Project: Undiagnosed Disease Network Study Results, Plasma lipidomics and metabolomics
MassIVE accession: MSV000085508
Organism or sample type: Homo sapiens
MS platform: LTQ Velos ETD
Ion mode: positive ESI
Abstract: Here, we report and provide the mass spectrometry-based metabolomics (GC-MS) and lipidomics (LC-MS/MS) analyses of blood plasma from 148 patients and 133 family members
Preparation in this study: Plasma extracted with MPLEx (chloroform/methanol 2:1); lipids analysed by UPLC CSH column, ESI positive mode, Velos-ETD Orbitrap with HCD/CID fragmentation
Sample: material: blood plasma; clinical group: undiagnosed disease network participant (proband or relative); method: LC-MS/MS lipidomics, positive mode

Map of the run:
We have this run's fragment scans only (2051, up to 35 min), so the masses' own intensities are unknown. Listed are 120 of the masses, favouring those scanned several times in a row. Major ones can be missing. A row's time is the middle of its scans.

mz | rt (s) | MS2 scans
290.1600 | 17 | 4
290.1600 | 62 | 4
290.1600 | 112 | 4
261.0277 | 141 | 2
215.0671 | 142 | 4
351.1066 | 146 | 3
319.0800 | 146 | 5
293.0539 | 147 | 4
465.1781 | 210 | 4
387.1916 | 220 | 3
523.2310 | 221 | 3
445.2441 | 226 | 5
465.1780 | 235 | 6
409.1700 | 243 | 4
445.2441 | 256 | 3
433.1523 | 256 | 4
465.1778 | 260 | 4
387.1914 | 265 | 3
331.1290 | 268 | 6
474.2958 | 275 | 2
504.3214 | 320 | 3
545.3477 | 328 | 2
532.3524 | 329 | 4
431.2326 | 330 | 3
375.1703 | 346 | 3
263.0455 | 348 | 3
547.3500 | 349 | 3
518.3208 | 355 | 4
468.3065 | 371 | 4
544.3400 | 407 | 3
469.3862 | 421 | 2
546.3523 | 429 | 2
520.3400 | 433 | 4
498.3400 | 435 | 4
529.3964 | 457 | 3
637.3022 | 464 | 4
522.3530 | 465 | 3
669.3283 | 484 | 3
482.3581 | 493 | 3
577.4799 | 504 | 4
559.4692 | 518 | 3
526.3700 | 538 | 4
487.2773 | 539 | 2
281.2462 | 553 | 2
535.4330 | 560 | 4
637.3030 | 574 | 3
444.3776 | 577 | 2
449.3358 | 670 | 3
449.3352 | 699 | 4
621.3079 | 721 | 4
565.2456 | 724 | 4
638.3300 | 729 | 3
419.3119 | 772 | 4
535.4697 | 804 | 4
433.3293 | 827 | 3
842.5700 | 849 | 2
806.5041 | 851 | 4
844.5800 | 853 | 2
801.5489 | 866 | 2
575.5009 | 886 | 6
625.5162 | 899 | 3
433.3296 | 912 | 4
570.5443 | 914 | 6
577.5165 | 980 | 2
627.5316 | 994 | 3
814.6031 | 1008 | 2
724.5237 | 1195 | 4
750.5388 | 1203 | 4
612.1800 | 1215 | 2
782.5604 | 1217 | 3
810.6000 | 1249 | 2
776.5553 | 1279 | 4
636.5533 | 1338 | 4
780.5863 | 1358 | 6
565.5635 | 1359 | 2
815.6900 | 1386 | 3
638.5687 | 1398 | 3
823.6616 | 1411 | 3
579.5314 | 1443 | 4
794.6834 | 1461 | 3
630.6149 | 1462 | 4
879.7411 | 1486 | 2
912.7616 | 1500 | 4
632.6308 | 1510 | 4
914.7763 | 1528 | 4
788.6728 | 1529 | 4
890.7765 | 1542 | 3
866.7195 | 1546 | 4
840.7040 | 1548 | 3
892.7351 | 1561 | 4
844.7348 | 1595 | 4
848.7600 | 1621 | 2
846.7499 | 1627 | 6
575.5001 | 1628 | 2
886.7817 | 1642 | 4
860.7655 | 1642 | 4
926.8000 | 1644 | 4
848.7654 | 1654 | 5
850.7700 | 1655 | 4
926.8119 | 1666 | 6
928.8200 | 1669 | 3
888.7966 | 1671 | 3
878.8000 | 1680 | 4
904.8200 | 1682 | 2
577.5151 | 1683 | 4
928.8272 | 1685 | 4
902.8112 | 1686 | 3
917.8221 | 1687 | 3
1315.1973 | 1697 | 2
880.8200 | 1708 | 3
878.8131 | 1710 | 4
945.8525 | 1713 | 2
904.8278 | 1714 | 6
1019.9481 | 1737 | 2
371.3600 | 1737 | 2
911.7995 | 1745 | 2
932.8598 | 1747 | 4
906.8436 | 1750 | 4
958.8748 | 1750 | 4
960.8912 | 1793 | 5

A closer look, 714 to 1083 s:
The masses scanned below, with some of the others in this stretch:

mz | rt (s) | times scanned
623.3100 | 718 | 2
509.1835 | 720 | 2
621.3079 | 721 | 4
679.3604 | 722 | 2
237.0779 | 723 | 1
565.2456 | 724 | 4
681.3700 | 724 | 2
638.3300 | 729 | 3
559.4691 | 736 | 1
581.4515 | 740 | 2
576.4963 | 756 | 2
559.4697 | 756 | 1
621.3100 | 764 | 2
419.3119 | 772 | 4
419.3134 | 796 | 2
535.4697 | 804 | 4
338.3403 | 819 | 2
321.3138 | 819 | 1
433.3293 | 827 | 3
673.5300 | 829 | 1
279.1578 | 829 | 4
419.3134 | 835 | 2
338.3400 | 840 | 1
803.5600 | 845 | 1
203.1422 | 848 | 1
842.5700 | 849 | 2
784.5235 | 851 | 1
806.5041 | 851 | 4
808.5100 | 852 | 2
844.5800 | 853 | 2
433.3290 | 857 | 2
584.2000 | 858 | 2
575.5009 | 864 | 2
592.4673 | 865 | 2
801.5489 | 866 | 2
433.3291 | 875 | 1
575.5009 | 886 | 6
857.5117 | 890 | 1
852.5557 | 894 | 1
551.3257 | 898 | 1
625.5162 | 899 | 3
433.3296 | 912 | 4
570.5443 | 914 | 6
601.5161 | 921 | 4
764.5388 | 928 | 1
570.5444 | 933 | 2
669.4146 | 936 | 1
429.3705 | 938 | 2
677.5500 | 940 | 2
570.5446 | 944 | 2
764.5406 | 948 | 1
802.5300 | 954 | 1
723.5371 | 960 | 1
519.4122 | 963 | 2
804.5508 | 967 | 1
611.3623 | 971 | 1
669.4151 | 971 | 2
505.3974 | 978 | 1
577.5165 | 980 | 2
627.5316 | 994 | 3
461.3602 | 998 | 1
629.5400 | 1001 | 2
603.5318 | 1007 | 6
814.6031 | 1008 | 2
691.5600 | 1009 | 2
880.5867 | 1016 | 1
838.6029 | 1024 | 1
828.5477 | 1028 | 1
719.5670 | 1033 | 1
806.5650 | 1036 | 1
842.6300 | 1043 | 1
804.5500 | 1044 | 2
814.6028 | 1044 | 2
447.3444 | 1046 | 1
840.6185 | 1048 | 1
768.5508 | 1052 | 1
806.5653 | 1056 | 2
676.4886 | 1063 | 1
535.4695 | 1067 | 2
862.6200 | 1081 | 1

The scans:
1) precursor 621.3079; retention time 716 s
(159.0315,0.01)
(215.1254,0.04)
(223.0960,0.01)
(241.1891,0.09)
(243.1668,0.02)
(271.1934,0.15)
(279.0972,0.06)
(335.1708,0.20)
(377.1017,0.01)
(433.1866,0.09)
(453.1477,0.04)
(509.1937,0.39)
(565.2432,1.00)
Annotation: The ion is C33H51O7P2+. A better scan would help confirm this.

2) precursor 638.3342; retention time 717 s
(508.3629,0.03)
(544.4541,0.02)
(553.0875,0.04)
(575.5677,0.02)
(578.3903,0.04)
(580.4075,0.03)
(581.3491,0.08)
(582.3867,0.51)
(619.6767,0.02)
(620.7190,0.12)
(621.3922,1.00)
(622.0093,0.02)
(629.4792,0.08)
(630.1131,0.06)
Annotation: Tentative composition C33H54NO7P2+. Another ion of the same compound would help confirm this. Much of the strong signal is not assigned to this ion.

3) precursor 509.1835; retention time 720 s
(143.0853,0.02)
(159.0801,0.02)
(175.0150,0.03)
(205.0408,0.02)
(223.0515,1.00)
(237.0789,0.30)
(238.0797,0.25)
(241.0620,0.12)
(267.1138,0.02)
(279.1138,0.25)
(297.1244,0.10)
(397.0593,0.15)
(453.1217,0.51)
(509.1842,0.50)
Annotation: Reads as metal adduct ion.

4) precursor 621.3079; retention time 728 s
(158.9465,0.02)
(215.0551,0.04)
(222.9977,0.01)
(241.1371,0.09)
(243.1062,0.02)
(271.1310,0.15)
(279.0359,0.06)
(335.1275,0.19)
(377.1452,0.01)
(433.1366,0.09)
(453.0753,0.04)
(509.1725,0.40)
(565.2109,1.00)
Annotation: The ion is C33H51O7P2+. A better scan would help confirm this. Much of the strong signal is not assigned to this ion.

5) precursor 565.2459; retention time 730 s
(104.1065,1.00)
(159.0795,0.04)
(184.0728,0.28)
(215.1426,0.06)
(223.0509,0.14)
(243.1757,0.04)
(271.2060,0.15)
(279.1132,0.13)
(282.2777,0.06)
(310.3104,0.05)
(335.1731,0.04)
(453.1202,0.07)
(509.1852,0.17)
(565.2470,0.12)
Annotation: Mass differences fit C4H8 to 509.1852. Small ions: 104.1065 C5H14NO+. Commonly read as 104.1065 (choline), though other structures fit.

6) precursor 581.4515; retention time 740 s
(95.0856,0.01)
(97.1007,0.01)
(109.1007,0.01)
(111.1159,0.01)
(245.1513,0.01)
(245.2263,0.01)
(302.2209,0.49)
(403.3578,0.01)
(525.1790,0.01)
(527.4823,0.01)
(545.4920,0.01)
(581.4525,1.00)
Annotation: Tentative composition C36H62NaO4+. Another ion of the same compound would help confirm this.

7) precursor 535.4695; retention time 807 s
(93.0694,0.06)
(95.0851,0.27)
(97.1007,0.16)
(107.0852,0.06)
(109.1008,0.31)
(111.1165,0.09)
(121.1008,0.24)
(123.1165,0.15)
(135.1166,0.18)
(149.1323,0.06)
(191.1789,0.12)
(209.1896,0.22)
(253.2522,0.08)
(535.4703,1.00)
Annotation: The ion is C34H63O4+. Class: Glycerolipids.
Assigned peaks:
- 93.0694 C7H9+
- 95.0851 C7H11+
- 97.1007 C7H13+
- 107.0852 C8H11+
- 109.1008 C8H13+
- 111.1165 C8H15+
- 121.1008 C9H13+
- 123.1165 C9H15+
- 135.1166 C10H15+
- 149.1323 C11H17+
- 191.1789 C14H23+
- 209.1896 C14H25O+
- 253.2522 C17H33O+
- 535.4703 C34H63O4+ (precursor)

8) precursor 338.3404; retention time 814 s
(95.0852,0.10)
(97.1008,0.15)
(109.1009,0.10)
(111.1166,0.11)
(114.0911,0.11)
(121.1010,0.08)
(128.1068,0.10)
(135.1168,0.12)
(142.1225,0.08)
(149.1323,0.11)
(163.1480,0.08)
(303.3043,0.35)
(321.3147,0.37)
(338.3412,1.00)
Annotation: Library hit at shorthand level: FA 22:1 amide | C22H43NO | [M+H]+.
Assigned peaks:
- 97.1008 C7H13+
- 109.1009 C8H13+
- 111.1166 C8H15+
- 114.0911 C6H12NO+
- 121.1010 C9H13+
- 128.1068 C7H14NO+
- 135.1168 C10H15+
- 142.1225 C8H16NO+
- 149.1323 C11H17+
- 163.1480 C12H19+
- 303.3043 C22H39+ (H2O + NH3 lost)
- 321.3147 C22H41O+ (NH3 lost)
- 338.3412 C22H44NO+ (precursor)

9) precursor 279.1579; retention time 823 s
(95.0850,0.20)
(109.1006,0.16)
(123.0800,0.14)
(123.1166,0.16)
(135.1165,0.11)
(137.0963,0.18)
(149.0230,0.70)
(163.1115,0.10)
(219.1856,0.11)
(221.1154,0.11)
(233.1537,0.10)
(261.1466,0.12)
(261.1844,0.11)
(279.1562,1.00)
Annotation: C16H23O4+; most likely C16H22O4 as [M+H]+. No structure assigned.
Assigned peaks:
- 95.0850 C7H11+
- 109.1006 C8H13+
- 123.0800 C8H11O+
- 123.1166 C9H15+
- 135.1165 C10H15+
- 137.0963 C9H13O+
- 149.0230 C8H5O3+
- 163.1115 C11H15O+
- 233.1537 C15H21O2+ (CH2O2 lost)
- 279.1562 C16H23O4+ (precursor)
Candidates for C16H22O4 [M+H]+, with the chance of each:
- Dibutyl phthalate, CCCCOC(=O)c1ccccc1C(=O)OCCCC (0.12)
- bis(prop-1-ynyl) decanedioate, CC#COC(=O)CCCCCCCCC(=O)OC#CC (0.04)
- other (0.84)

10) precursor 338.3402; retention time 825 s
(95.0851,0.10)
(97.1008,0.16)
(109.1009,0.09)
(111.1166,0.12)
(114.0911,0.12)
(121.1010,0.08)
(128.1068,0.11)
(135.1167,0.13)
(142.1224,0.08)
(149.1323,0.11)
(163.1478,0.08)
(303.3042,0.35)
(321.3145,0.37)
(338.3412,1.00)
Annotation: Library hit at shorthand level: FA 22:1 amide | C22H43NO | [M+H]+. Double-bond position and branching are not determined.
Assigned peaks:
- 97.1008 C7H13+
- 109.1009 C8H13+
- 111.1166 C8H15+
- 114.0911 C6H12NO+
- 121.1010 C9H13+
- 128.1068 C7H14NO+
- 135.1167 C10H15+
- 142.1224 C8H16NO+
- 149.1323 C11H17+
- 163.1478 C12H19+
- 303.3042 C22H39+ (H2O + NH3 lost)
- 321.3145 C22H41O+ (NH3 lost)
- 338.3412 C22H44NO+ (precursor)

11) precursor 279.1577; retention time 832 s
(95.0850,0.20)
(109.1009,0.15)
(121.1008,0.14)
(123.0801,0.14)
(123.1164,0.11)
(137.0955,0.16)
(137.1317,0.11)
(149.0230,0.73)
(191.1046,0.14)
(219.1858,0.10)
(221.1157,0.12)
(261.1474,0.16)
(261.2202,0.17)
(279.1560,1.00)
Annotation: The ion is C16H23O4+.
Assigned peaks:
- 95.0850 C7H11+
- 109.1009 C8H13+
- 121.1008 C9H13+
- 123.0801 C8H11O+
- 123.1164 C9H15+
- 137.0955 C9H13O+
- 137.1317 C10H17+
- 149.0230 C8H5O3+
- 221.1157 C13H17O3+ (C3H6O lost)
- 261.1474 C16H21O3+ (H2O lost)
- 279.1560 C16H23O4+ (precursor)

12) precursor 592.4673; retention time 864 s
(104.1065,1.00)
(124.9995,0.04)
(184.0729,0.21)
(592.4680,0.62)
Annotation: Lipid LPC O-24:1 (C32H66NO6P, [M+H]+); chains and positions are not fixed.
Assigned peaks:
- 104.1065 C5H14NO+
- 124.9995 C2H6O4P+
- 184.0729 C5H15NO4P+
- 592.4680 C32H67NO6P+ (precursor)

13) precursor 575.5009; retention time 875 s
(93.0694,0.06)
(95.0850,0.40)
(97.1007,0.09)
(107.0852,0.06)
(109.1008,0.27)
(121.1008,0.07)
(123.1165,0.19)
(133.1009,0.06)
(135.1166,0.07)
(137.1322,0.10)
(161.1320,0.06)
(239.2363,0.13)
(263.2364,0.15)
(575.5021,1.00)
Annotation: The ion is C37H67O4+.
Assigned peaks:
- 93.0694 C7H9+
- 95.0850 C7H11+
- 97.1007 C7H13+
- 107.0852 C8H11+
- 109.1008 C8H13+
- 121.1008 C9H13+
- 123.1165 C9H15+
- 133.1009 C10H13+
- 135.1166 C10H15+
- 137.1322 C10H17+
- 161.1320 C12H17+
- 239.2363 C16H31O+
- 263.2364 C18H31O+
- 575.5021 C37H67O4+ (precursor)

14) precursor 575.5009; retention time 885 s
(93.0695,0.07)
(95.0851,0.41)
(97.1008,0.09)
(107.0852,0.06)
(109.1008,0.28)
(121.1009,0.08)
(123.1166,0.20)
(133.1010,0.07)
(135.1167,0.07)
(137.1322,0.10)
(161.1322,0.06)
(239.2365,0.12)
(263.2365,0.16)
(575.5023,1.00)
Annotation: The ion is C37H67O4+.
Assigned peaks:
- 93.0695 C7H9+
- 95.0851 C7H11+
- 97.1008 C7H13+
- 107.0852 C8H11+
- 109.1008 C8H13+
- 121.1009 C9H13+
- 123.1166 C9H15+
- 133.1010 C10H13+
- 135.1167 C10H15+
- 137.1322 C10H17+
- 161.1322 C12H17+
- 239.2365 C16H31O+
- 263.2365 C18H31O+
- 575.5023 C37H67O4+ (precursor)

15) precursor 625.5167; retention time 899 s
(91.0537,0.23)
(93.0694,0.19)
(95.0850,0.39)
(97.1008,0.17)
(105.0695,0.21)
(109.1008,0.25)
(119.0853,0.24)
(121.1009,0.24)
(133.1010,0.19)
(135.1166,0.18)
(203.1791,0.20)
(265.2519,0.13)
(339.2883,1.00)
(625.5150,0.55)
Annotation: C41H69O4+; most likely C41H70O5 as [M+H-H2O]+. No structure assigned. Class: Glycerolipids.
Assigned peaks:
- 91.0537 C7H7+
- 93.0694 C7H9+
- 95.0850 C7H11+
- 97.1008 C7H13+
- 105.0695 C8H9+
- 109.1008 C8H13+
- 119.0853 C9H11+
- 121.1009 C9H13+
- 133.1010 C10H13+
- 135.1166 C10H15+
- 203.1791 C15H23+
- 265.2519 C18H33O+
- 339.2883 C21H39O3+
- 625.5150 C41H69O4+ (precursor)

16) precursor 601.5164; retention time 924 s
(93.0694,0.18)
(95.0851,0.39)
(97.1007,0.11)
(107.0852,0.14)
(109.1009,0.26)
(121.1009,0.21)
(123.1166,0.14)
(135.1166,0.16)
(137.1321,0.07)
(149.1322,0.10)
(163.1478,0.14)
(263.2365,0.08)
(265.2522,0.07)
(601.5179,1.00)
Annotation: C39H69O4+; most likely C39H70O5 as [M+H-H2O]+. No structure assigned.
Assigned peaks:
- 93.0694 C7H9+
- 95.0851 C7H11+
- 97.1007 C7H13+
- 107.0852 C8H11+
- 109.1009 C8H13+
- 121.1009 C9H13+
- 123.1166 C9H15+
- 135.1166 C10H15+
- 137.1321 C10H17+
- 149.1322 C11H17+
- 163.1478 C12H19+
- 263.2365 C18H31O+
- 265.2522 C18H33O+
- 601.5179 C39H69O4+ (precursor)

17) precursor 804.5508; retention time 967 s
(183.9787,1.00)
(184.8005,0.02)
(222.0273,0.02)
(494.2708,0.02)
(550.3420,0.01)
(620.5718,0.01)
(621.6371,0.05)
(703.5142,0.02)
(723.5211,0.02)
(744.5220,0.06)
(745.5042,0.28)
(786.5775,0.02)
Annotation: A weak lead: PC 38:7, C46H78NO8P, [M+H]+. A better scan would help confirm this.
Assigned peaks:
- 745.5042 C43H72NO7P+•

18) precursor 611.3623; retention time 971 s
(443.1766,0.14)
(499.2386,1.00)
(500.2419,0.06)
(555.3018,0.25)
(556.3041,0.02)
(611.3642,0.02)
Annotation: Tentative composition C40H52O3P+. Class: Benzene and substituted derivatives.
Assigned peaks:
- 443.1766 C28H28O3P+
- 499.2386 C32H36O3P+
- 555.3018 C36H44O3P+ (C4H8 lost)
- 611.3642 C40H52O3P+ (precursor)
Candidates for C40H51O3P [M+H]+, with the chance of each:
- CC(C)(C)c1ccc(OP(Oc2ccc(-c3ccccc3)cc2)Oc2ccc(C(C)(C)C)cc2C(C)(C)C)c(C(C)(C)C)c1 (in silico) (0.10)
- other (0.90)

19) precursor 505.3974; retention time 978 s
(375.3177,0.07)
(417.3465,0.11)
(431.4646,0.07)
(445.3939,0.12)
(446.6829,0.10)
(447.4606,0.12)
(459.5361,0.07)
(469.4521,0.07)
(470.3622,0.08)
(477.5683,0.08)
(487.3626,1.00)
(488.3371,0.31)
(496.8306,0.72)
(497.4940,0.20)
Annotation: Tentative composition C30H53N2O4+. A better scan would help confirm this.

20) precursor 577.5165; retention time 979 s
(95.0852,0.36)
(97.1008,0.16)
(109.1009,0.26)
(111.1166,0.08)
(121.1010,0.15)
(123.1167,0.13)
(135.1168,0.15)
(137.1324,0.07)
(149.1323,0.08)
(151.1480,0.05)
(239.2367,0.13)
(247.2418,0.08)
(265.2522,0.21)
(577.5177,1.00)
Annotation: The ion is C37H69O4+.
Assigned peaks:
- 95.0852 C7H11+
- 97.1008 C7H13+
- 109.1009 C8H13+
- 111.1166 C8H15+
- 121.1010 C9H13+
- 123.1167 C9H15+
- 135.1168 C10H15+
- 137.1324 C10H17+
- 149.1323 C11H17+
- 151.1480 C11H19+
- 239.2367 C16H31O+
- 247.2418 C18H31+
- 265.2522 C18H33O+
- 577.5177 C37H69O4+ (precursor)

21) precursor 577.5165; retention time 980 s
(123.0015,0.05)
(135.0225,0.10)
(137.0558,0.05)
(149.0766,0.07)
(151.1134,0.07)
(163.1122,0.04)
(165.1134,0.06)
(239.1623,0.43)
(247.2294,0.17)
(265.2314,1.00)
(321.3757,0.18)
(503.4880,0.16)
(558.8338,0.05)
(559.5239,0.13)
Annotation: The ion is C37H69O4+. A better scan would help confirm this.

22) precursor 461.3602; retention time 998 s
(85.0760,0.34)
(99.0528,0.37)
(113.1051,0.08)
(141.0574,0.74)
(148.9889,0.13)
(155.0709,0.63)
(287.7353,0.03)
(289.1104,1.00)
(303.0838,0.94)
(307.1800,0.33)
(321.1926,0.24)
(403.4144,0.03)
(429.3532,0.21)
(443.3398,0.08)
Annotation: The ion is C29H49O4+. A better scan would help confirm this. Much of the strong signal is not assigned to this ion.

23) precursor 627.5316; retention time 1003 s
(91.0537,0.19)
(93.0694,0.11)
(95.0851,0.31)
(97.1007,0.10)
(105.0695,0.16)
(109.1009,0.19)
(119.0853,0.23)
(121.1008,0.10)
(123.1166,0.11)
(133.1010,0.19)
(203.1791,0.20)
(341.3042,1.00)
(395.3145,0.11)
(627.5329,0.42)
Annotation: The ion is C41H71O4+.
Assigned peaks:
- 91.0537 C7H7+
- 93.0694 C7H9+
- 95.0851 C7H11+
- 97.1007 C7H13+
- 105.0695 C8H9+
- 109.1009 C8H13+
- 119.0853 C9H11+
- 121.1008 C9H13+
- 123.1166 C9H15+
- 133.1010 C10H13+
- 203.1791 C15H23+
- 341.3042 C21H41O3+
- 395.3145 C24H43O4+
- 627.5329 C41H71O4+ (precursor)

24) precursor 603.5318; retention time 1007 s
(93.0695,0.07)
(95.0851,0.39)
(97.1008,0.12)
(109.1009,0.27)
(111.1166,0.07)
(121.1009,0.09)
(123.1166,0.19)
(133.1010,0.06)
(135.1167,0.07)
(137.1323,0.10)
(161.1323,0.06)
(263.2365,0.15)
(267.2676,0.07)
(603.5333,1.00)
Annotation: C39H71O4+; most likely C39H72O5 as [M+H-H2O]+. No structure assigned.
Assigned peaks:
- 93.0695 C7H9+
- 95.0851 C7H11+
- 97.1008 C7H13+
- 109.1009 C8H13+
- 111.1166 C8H15+
- 121.1009 C9H13+
- 123.1166 C9H15+
- 133.1010 C10H13+
- 135.1167 C10H15+
- 137.1323 C10H17+
- 161.1323 C12H17+
- 263.2365 C18H31O+
- 267.2676 C18H35O+
- 603.5333 C39H71O4+ (precursor)

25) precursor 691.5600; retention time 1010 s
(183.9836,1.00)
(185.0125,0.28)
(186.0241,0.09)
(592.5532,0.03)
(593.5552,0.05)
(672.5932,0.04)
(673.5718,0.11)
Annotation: Reads as inorganic or metal-containing ion.

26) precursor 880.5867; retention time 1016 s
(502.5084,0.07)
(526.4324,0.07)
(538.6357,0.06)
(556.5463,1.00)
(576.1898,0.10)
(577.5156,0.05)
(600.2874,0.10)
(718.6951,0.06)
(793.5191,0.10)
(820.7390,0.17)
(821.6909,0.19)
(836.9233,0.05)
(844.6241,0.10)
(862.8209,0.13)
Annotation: Tentative composition C45H87NO13P+.

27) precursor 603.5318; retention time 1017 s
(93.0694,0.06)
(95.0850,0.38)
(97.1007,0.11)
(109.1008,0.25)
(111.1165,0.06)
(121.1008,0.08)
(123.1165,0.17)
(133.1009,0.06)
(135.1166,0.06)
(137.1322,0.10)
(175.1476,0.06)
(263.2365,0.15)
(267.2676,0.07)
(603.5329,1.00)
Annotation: C39H71O4+; most likely C39H72O5 as [M+H-H2O]+. No structure assigned. Class: Glycerolipids.
Assigned peaks:
- 93.0694 C7H9+
- 95.0850 C7H11+
- 97.1007 C7H13+
- 109.1008 C8H13+
- 111.1165 C8H15+
- 121.1008 C9H13+
- 123.1165 C9H15+
- 133.1009 C10H13+
- 135.1166 C10H15+
- 137.1322 C10H17+
- 175.1476 C13H19+
- 263.2365 C18H31O+
- 267.2676 C18H35O+
- 603.5329 C39H71O4+ (precursor)

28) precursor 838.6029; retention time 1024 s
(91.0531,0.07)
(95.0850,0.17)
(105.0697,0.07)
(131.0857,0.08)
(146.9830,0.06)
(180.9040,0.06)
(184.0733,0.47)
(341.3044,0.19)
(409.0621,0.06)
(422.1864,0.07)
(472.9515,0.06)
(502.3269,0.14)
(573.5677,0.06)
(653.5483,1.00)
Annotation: Small ions: 131.0857 C10H11+, 105.0697 C8H9+, 95.0850 C7H11+.

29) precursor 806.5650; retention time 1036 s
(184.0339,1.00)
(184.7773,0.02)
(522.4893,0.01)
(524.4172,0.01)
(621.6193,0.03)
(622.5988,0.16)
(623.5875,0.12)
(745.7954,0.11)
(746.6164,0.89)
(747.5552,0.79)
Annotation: Tentative composition C46H81NO8P+.

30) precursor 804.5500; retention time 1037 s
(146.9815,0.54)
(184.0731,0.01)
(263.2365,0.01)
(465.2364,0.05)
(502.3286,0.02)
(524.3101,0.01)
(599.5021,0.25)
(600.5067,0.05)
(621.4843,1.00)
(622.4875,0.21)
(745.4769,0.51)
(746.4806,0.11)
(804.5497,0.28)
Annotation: C44H80NNaO8P+; most likely C44H80NO8P as [M+Na]+. No structure assigned. Class: Glycerophospholipids.
Assigned peaks:
- 146.9815 C2H5NaO4P+
- 465.2364 C23H39NaO6P+
- 599.5021 C39H67O4+
- 745.4769 C41H71NaO8P+ (C3H9N lost)
- 804.5497 C44H80NNaO8P+ (precursor)

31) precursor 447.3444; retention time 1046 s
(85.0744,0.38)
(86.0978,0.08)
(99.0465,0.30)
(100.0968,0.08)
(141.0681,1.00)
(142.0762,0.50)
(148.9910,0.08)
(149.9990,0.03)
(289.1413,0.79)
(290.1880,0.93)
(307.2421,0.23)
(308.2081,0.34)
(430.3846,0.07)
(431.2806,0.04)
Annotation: Tentative composition C28H47O4+. A better scan would help confirm this. Much of the strong signal is not assigned to this ion.

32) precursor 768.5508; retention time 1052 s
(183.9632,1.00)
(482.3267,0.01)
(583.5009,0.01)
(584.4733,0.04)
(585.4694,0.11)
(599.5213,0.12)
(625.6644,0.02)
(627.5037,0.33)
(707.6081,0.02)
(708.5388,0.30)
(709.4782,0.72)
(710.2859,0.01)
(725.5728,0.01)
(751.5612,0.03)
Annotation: C43H79NO8P+; most likely C43H78NO8P as [M+H]+. No structure assigned. A better scan would help confirm this.
Assigned peaks:
- 183.9632 C2H3NO7P+
- 709.4782 C40H70O8P+ (C3H9N lost)

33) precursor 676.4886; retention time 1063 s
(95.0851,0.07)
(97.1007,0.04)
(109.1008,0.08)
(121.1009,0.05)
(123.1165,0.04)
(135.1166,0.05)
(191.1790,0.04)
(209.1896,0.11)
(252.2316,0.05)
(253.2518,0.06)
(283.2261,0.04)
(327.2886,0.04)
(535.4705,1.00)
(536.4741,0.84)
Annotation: [M+H]+ of PE 31:1, C36H70NO8P (rule-based lipid annotation).
Assigned peaks:
- 95.0851 C7H11+
- 97.1007 C7H13+
- 109.1008 C8H13+
- 121.1009 C9H13+
- 135.1166 C10H15+
- 191.1790 C14H23+
- 209.1896 C14H25O+
- 252.2316 C16H30NO+
- 253.2518 C17H33O+
- 535.4705 C34H63O4+

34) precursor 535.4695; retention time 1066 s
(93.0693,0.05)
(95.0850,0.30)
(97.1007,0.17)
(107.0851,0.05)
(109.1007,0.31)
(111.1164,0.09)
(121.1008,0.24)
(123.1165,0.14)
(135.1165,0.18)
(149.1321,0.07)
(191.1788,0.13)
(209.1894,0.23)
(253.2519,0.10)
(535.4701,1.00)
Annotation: The ion is C34H63O4+. Class: Glycerolipids.
Assigned peaks:
- 93.0693 C7H9+
- 95.0850 C7H11+
- 97.1007 C7H13+
- 107.0851 C8H11+
- 109.1007 C8H13+
- 111.1164 C8H15+
- 121.1008 C9H13+
- 123.1165 C9H15+
- 135.1165 C10H15+
- 149.1321 C11H17+
- 191.1788 C14H23+
- 209.1894 C14H25O+
- 253.2519 C17H33O+
- 535.4701 C34H63O4+ (precursor)

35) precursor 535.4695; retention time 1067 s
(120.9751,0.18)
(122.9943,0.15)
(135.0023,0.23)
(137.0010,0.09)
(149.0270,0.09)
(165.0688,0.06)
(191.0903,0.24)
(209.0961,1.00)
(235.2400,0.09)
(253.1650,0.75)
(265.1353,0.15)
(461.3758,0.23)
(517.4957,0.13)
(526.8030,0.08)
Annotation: The ion is C34H63O4+. A better scan would help confirm this.

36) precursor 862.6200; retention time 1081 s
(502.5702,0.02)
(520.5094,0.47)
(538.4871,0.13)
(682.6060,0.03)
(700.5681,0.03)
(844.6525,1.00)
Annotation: The ion is C46H88NO13+. A better scan would help confirm this. Much of the strong signal is not assigned to this ion.

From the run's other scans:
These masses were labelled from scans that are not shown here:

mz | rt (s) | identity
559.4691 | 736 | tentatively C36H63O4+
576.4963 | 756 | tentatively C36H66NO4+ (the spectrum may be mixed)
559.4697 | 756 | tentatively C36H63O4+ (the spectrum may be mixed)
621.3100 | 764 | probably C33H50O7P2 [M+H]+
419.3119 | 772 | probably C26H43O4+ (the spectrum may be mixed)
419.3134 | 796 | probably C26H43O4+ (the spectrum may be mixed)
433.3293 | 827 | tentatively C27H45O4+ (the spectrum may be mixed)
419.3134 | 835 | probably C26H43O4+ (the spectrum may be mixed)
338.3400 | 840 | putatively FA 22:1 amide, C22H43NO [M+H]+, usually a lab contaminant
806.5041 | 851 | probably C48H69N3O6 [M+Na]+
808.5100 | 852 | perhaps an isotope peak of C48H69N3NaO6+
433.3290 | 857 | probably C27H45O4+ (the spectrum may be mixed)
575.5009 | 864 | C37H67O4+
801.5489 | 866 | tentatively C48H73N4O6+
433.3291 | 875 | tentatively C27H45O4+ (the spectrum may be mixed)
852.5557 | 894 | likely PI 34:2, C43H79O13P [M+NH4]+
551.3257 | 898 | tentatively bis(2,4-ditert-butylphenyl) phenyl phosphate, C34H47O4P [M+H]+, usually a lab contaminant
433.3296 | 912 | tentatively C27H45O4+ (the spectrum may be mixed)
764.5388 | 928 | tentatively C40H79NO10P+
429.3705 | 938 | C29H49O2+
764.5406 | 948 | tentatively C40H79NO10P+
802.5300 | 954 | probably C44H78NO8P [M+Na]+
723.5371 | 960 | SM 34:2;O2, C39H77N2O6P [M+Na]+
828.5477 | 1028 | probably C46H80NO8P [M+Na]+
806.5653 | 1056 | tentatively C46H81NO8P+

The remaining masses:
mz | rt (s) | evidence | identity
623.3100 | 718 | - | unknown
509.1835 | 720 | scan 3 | probably a metal adduct ion
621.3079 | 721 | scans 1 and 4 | probably C33H51O7P2+
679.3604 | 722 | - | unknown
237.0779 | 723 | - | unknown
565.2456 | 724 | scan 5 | unknown
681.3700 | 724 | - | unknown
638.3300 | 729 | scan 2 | tentatively C33H54NO7P2+ (the spectrum may be mixed)
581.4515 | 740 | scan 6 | tentatively C36H62NaO4+
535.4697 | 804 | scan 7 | C34H63O4+
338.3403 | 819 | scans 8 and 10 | putatively FA 22:1 amide, C22H43NO [M+H]+, usually a lab contaminant
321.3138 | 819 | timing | probably [M+H-NH3]+ of the molecule that gives 338.3403 (putatively FA 22:1 amide), usually a lab contaminant
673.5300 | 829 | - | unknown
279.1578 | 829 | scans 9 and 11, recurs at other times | probably C16H22O4 [M+H]+ (perhaps background, or a peak's tail)
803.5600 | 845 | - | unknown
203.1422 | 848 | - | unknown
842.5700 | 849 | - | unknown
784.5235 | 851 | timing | probably [M+H]+ of the molecule that gives 806.5041 (C48H69N3O6)
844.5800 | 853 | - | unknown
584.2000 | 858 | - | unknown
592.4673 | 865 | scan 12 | LPC O-24:1, C32H66NO6P [M+H]+
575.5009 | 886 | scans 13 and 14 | C37H67O4+
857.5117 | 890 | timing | probably [M+Na]+ of the molecule that gives 852.5557 (likely PI 34:2)
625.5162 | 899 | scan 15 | probably C41H70O5 [M+H-H2O]+
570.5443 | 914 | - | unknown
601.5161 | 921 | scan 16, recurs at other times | probably C39H70O5 [M+H-H2O]+ (perhaps background, or a peak's tail)
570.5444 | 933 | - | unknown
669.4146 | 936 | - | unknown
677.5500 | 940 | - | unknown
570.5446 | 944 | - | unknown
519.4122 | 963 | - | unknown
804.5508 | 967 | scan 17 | tentatively PC 38:7, C46H78NO8P [M+H]+
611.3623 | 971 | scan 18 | tentatively C40H52O3P+
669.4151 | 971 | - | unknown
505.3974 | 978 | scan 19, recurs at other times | tentatively C30H53N2O4+ (perhaps background, or a peak's tail)
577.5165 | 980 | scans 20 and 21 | C37H69O4+
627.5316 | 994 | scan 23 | C41H71O4+
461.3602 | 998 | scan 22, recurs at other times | probably C29H49O4+ (the spectrum may be mixed) (perhaps background, or a peak's tail)
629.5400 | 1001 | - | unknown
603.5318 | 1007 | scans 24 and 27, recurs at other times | probably C39H72O5 [M+H-H2O]+ (perhaps background, or a peak's tail)
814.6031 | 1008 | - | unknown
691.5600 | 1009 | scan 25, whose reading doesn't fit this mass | unknown
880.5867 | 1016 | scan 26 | tentatively C45H87NO13P+
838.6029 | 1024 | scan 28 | unknown
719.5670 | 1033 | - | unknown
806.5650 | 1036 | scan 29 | tentatively C46H81NO8P+
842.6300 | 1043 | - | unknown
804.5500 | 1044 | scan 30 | probably C44H80NO8P [M+Na]+
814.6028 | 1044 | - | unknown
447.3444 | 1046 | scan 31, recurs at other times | tentatively C28H47O4+ (the spectrum may be mixed) (perhaps background, or a peak's tail)
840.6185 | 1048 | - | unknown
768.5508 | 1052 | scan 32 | probably C43H78NO8P [M+H]+
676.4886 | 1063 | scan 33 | PE 31:1, C36H70NO8P [M+H]+
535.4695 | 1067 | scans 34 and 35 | C34H63O4+
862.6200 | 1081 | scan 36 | probably C46H88NO13+ (the spectrum may be mixed)

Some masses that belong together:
- At 819 s, 2 masses probably come from one molecule, putatively FA 22:1 amide (C22H43NO), usually a lab contaminant: 338.3403 [M+H]+ and 321.3138 [M+H-NH3]+.
- At 851 s, 2 masses probably come from one molecule, C48H69N3O6: 806.5041 [M+Na]+ and 784.5235 [M+H]+.
- At 894 s, 2 masses probably come from one molecule, likely PI 34:2 (C43H79O13P): 852.5557 [M+NH4]+ and 857.5117 [M+Na]+.